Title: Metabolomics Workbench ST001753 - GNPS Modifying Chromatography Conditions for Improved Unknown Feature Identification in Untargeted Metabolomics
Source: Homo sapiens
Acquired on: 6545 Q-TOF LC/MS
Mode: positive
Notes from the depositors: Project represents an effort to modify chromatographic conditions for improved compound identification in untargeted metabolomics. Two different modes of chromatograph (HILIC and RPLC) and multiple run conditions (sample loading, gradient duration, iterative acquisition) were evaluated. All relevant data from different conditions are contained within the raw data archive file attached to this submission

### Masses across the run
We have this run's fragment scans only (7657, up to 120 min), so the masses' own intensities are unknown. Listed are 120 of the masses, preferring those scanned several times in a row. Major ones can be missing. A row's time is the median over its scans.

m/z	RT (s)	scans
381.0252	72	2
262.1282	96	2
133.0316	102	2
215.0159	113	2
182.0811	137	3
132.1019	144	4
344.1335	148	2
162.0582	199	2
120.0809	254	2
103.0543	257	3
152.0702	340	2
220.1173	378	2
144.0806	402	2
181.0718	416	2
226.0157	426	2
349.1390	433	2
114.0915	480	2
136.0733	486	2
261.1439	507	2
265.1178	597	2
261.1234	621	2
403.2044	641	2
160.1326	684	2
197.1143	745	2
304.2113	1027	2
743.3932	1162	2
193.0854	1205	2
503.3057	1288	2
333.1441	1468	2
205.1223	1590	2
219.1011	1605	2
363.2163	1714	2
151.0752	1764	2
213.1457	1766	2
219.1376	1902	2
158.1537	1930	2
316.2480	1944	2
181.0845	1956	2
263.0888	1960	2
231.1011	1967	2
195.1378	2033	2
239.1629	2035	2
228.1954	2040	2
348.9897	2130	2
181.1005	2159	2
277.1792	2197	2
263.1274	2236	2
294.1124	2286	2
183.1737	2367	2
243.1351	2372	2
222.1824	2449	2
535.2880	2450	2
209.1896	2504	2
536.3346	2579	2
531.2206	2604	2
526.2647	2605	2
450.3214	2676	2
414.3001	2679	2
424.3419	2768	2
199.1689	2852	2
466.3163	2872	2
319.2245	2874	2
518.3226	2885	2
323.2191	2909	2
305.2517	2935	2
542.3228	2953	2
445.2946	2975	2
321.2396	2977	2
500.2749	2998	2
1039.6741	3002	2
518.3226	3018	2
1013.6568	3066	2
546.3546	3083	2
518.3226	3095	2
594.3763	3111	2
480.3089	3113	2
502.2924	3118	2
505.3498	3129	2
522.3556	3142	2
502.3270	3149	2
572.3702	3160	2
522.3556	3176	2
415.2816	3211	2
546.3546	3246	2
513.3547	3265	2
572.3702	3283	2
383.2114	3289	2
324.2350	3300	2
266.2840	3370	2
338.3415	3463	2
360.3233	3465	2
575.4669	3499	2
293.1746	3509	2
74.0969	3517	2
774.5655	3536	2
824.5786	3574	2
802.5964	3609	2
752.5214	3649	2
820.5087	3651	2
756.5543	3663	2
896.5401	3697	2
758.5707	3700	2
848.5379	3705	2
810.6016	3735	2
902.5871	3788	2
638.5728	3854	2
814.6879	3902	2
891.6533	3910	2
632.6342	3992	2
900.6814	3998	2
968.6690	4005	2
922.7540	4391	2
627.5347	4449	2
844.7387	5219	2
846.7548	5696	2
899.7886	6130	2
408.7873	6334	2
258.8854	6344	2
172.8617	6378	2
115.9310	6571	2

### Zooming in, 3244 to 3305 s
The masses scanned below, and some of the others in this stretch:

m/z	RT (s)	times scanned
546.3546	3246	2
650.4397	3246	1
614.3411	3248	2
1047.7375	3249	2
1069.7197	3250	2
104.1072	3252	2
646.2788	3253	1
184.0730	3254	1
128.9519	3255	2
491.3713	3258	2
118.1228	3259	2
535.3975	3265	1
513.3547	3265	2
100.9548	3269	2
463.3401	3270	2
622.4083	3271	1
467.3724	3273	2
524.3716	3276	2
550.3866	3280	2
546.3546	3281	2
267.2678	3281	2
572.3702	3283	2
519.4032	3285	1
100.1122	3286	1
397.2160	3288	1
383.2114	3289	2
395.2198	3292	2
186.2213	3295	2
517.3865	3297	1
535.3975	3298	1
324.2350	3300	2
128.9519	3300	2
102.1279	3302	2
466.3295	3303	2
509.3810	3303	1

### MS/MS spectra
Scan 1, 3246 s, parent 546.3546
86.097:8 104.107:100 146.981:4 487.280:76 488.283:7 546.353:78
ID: The precursor loses C3H9N (trimethylamine) to 487.280. Marker ions: 104.107 choline. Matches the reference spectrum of LPC 18:0: C26H54NO7P, ion [M+Na]+. The spectrum gives chain length, not branching or attachment site.

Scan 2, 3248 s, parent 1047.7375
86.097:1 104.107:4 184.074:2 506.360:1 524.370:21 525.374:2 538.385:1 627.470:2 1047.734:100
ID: Elutes with scan 1, and the two masses fit one molecule, C26H54NO7P, as [M+Na]+ there and [2M+H]+ here. That would make the ion C52H109N2O14P2+.

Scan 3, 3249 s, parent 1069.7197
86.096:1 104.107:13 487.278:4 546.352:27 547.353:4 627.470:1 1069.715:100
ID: Appears at about the same time as scan 1, and together they fit one molecule, C26H54NO7P, as [M+Na]+ there and [2M+Na]+ here. The ion is then C52H108N2NaO14P2+.

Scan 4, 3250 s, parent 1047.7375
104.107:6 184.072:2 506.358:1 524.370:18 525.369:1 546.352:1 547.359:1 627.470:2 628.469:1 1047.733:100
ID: Elutes with scan 1, and the two masses fit one molecule, C26H54NO7P, as [M+Na]+ there and [2M+H]+ here. That would make the ion C52H109N2O14P2+.

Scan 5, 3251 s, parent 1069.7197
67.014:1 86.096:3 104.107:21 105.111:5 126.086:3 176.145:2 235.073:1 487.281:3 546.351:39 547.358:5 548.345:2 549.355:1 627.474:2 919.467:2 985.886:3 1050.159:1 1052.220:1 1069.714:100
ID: Elutes with scan 1, and together they fit one molecule, C26H54NO7P, as [M+Na]+ there and [2M+Na]+ here. That would make the ion C52H108N2NaO14P2+.

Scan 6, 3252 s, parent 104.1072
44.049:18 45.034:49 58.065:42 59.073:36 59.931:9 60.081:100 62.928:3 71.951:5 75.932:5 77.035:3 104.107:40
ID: Losses: C3H9N (trimethylamine) to 45.034. Characteristic ions: 60.081 protonated trimethylamine, 58.065 dimethyliminium. Level 2: Choline | C5H14NO | [M]+ | C[N+](C)(C)CCO

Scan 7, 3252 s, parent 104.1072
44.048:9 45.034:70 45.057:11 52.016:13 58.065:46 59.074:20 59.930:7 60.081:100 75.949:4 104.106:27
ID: The precursor loses C3H9N (trimethylamine) to 45.034. Marker ions: 60.081 protonated trimethylamine, 58.065 dimethyliminium. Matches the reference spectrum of Choline. Formula C5H14NO, ion [M]+, structure C[N+](C)(C)CCO.

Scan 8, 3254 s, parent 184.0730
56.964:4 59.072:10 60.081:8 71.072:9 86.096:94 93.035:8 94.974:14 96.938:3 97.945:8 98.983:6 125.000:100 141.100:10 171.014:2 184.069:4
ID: Fragments: 125.000 C2H6O4P+, 98.983 H4O4P+, 86.096 C5H12N+, 60.081 C3H10N+. Ion formula C5H15NO4P+; adduct and structure open. (p = 1.00)

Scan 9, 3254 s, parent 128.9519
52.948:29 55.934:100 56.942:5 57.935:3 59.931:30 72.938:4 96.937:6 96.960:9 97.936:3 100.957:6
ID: Likely inorganic or metal-containing ion. (p = 0.80)

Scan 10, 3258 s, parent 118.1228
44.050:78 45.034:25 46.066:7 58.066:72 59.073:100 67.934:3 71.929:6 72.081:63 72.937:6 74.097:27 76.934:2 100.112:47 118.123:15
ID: Losses from the precursor: H2O to 100.112, C2H6O to 72.081. Fragment formulas: 72.081 C4H10N+, 58.066 C3H8N+, 44.050 C2H6N+. [M+H]+ of C6H15NO, probably N,N-Diethylethanolamine, CCN(CC)CCO. (p = 0.80).
Chance of each structure for C6H15NO [M+H]+:
N,N-Diethylethanolamine, CCN(CC)CCO: 0.80
other: 0.20

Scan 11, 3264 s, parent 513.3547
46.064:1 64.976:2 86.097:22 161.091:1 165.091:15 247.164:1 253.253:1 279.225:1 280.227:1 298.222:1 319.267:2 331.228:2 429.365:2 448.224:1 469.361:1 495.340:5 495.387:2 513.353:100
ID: Small ions: 86.097 C5H12N+. Possible markers: 86.097 (leucine or isoleucine immonium). No formula scored well. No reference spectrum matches.

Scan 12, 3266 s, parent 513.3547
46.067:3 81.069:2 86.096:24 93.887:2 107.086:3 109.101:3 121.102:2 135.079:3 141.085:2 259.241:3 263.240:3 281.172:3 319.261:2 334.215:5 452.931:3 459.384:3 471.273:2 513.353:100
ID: Small ions: 109.101 C8H13+, 86.096 C5H12N+, 81.069 C6H9+. Possible markers: 86.096 (leucine or isoleucine immonium). No formula scored well. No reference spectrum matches.

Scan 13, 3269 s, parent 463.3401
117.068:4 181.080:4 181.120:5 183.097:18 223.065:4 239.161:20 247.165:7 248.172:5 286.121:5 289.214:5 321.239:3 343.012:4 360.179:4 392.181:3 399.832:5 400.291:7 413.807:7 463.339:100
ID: No formula scored well. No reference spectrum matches.

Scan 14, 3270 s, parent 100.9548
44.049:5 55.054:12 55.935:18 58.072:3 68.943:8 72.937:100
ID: No formula scored well. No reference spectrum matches.

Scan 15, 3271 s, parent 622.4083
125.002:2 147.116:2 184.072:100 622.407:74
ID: Likely formula C31H61NO9P ([M]+, ion C31H61NO9P+). (p = 0.92)

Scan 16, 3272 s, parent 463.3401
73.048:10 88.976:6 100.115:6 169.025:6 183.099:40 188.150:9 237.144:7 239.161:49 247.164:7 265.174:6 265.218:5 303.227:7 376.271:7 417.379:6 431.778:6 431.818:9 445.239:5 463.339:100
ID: No formula scored well. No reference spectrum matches.

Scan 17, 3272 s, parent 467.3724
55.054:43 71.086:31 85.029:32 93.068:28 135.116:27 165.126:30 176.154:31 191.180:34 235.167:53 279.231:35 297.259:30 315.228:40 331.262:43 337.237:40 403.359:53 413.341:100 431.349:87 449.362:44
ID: Losses from the precursor: H2O to 449.362, 2 H2O to 431.349, 3 H2O to 413.341. Peaks explained: 431.349 C28H47O3+, 413.341 C28H45O2+. Best ion formula, uncertain: C28H51O5+. (p = 0.79).
Chance of each structure for C28H50O5 [M+H]+:
CC(C)C(C)CCC(C)C1CC(O)C2C3C(O)C(O)C4(O)CC(O)CCC4(C)C3CCC12C: 0.15
CC(C)C(C)CCC(C)C1CC(O)C2C3CC(O)C4(O)CC(O)CCC4(C)C3C(O)CC12C: 0.03
CC(C)C(C)CCC(C)C1CCC2C3CC(O)C4(O)CC(O)CC(O)C4(C)C3C(O)CC12C: 0.03
other: 0.79

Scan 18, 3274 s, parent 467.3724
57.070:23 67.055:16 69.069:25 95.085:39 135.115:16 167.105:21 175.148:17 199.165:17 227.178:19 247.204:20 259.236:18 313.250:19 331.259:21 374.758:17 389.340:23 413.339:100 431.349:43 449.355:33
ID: Losses from the precursor: 2 H2O to 431.349, 3 H2O to 413.339. Fragments: 431.349 C28H47O3+, 413.339 C28H45O2+, 389.340 C26H45O2+, 95.085 C7H11+, 69.069 C5H9+, 57.070 C4H9+. Best ion formula, uncertain: C28H51O5+.

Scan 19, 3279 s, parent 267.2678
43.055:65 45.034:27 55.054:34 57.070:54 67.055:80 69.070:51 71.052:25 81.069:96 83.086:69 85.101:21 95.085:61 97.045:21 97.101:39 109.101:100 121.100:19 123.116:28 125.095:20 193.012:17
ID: Assigned ions: 109.101 C8H13+, 95.085 C7H11+, 83.086 C6H11+, 81.069 C6H9+, 67.055 C5H7+, 43.055 C3H7+. Ion formula C18H35O+; adduct and structure open. (p = 1.00) Likely class: Fatty Acyls.

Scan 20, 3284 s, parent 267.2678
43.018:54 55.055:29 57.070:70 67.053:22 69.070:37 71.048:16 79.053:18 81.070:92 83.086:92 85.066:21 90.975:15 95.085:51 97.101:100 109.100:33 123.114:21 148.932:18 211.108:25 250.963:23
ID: Assigned product ions: 97.101 C7H13+, 83.086 C6H11+. Ion formula C18H35O+; adduct and structure open. (p = 1.00) Likely class: Fatty Acyls.

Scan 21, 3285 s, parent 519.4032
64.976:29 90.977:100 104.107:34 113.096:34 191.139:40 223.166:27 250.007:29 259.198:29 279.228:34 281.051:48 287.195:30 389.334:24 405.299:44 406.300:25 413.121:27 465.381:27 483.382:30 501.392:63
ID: Losses from the precursor: H2O to 501.392, 2 H2O to 483.382. Fragment formulas: 501.392 C32H53O4+, 405.299 C25H41O4+. Best ion formula, uncertain: C32H55O5+. Much of the strong signal is not assigned to this ion.

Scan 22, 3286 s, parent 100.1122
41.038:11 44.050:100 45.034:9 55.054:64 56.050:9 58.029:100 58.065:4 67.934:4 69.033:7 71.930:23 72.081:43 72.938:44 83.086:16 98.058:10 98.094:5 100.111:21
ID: Losses from the precursor: NH3 to 83.086, C2H4 to 72.081, C2H7N to 55.054, C4H8 to 44.050. Peaks explained: 72.081 C4H10N+, 55.054 C4H7+, 44.050 C2H6N+. Likely formula C6H13N ([M+H]+, ion C6H14N+). (p = 0.97).
Chance of each structure for C6H13N [M+H]+:
CC1CCCCN1: 0.13
Cyclohexylamine, NC1CCCCC1: 0.06
2,5-dimethylpyrrolidine, CC1CCC(C)N1: 0.03
other: 0.78

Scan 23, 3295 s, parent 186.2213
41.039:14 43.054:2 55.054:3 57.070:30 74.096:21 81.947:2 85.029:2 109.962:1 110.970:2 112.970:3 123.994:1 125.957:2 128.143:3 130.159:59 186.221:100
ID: Assigned ions: 130.159 C8H20N+, 74.096 C4H12N+, 57.070 C4H9+. Ion formula C12H28N+; adduct and structure open. (p = 1.00) Likely class: Organonitrogen compounds.

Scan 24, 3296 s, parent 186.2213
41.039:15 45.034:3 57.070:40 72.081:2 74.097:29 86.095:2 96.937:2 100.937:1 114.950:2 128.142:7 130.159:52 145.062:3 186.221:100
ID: Assigned product ions: 130.159 C8H20N+, 57.070 C4H9+. Ion formula C12H28N+; adduct and structure open. (p = 1.00) Likely class: Organonitrogen compounds.

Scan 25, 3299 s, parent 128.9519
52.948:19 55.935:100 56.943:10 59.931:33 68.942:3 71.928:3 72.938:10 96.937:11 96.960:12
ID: Likely inorganic or metal-containing ion. (p = 0.80)

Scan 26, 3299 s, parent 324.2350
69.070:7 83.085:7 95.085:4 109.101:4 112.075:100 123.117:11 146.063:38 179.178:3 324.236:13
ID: Assigned product ions: 146.063 C6H12NOS+, 123.117 C9H15+, 112.075 C6H10NO+. Best ion formula, uncertain: C19H34NOS+. (p = 0.51)

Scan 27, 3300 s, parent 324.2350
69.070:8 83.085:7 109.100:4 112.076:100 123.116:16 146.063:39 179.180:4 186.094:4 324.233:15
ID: Peaks explained: 146.063 C6H12NOS+, 112.076 C6H10NO+. Best ion formula, uncertain: C19H34NOS+. (p = 0.51)

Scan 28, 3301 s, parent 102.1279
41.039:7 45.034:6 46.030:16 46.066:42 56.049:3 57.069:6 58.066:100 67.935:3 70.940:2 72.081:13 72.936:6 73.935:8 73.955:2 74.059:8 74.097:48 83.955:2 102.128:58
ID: Assigned ions: 74.097 C4H12N+, 72.081 C4H10N+, 58.066 C3H8N+, 46.066 C2H8N+. Likely formula C6H15N ([M+H]+, ion C6H16N+). (p = 0.96).
Chance of each structure for C6H15N [M+H]+:
Triethylamine, CCN(CC)CC: 0.47
other: 0.53

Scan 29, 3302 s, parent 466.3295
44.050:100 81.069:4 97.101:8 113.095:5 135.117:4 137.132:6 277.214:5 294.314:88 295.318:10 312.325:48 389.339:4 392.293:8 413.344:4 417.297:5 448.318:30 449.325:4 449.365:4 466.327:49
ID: Losses from the precursor: H2O to 448.318. Assigned product ions: 448.318 C23H47NO5P+, 392.293 C20H43NO4P+, 312.325 C20H42NO+, 294.314 C20H40N+, 97.101 C7H13+, 44.050 C2H6N+. Probably LPE O-18:1, C23H48NO6P, as [M+H]+. (p = 0.81)

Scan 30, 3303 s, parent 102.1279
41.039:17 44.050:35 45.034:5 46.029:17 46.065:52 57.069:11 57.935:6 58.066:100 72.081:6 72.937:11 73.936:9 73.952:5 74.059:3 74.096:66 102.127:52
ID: Losses from the precursor: C2H4 to 74.096, C2H7N to 57.069, C4H8 to 46.065. Fragment formulas: 74.096 C4H12N+, 58.066 C3H8N+. [M+H]+ of C6H15N; a weak lead is Triethylamine, CCN(CC)CC or something close to it. (p = 0.50).
Chance of each structure for C6H15N [M+H]+:
Triethylamine, CCN(CC)CC: 0.47
other: 0.53

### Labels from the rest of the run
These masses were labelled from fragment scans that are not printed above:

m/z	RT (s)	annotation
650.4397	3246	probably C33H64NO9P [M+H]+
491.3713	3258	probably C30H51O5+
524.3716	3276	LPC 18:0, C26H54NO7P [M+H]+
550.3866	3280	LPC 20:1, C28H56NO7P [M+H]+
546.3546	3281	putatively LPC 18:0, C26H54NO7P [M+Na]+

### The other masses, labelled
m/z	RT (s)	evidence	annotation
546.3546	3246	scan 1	putatively LPC 18:0, C26H54NO7P [M+Na]+
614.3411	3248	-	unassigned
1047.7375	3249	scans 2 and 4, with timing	probably [2M+H]+ of the molecule that gives 546.3546 (putatively LPC 18:0)
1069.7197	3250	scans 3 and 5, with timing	probably [2M+Na]+ of the molecule that gives 546.3546 (putatively LPC 18:0)
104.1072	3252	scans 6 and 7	putatively Choline, C5H14NO [M]+
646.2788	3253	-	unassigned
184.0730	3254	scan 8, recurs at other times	C5H15NO4P+ (perhaps background, or a peak's tail)
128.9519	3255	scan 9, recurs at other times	probably an inorganic or metal-containing ion (perhaps background, or a peak's tail)
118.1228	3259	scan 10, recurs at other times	likely N,N-Diethylethanolamine, C6H15NO [M+H]+, usually a lab contaminant (perhaps background, or a peak's tail)
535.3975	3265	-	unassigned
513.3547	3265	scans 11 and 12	unassigned
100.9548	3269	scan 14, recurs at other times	unassigned (perhaps background, or a peak's tail)
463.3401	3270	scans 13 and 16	unassigned
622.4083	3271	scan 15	probably C31H61NO9P [M]+
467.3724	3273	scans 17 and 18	tentatively C28H51O5+
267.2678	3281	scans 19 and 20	C18H35O+
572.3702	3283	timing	probably [M+Na]+ of the molecule that gives 550.3866 (LPC 20:1)
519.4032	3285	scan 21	tentatively C32H55O5+ (the spectrum may be mixed)
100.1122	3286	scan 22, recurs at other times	probably C6H13N [M+H]+ (perhaps background, or a peak's tail)
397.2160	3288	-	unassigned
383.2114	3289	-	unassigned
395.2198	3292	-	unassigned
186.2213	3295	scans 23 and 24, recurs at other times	C12H28N+ (perhaps background, or a peak's tail)
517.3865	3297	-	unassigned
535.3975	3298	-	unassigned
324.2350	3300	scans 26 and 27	tentatively C19H34NOS+
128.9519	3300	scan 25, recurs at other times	probably an inorganic or metal-containing ion (perhaps background, or a peak's tail)
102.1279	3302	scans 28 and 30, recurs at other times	tentatively Triethylamine or an isomer, C6H15N [M+H]+, usually a lab contaminant (perhaps background, or a peak's tail)
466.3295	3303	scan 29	likely LPE O-18:1, C23H48NO6P [M+H]+
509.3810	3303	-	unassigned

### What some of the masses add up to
- At 3246 s, 3 masses probably come from one molecule, putatively LPC 18:0 (C26H54NO7P): 546.3546 [M+Na]+, 1047.7375 [2M+H]+ and 1069.7197 [2M+Na]+.
- At 3280 s, 2 masses probably come from one molecule, LPC 20:1 (C28H56NO7P): 550.3866 [M+H]+ and 572.3702 [M+Na]+.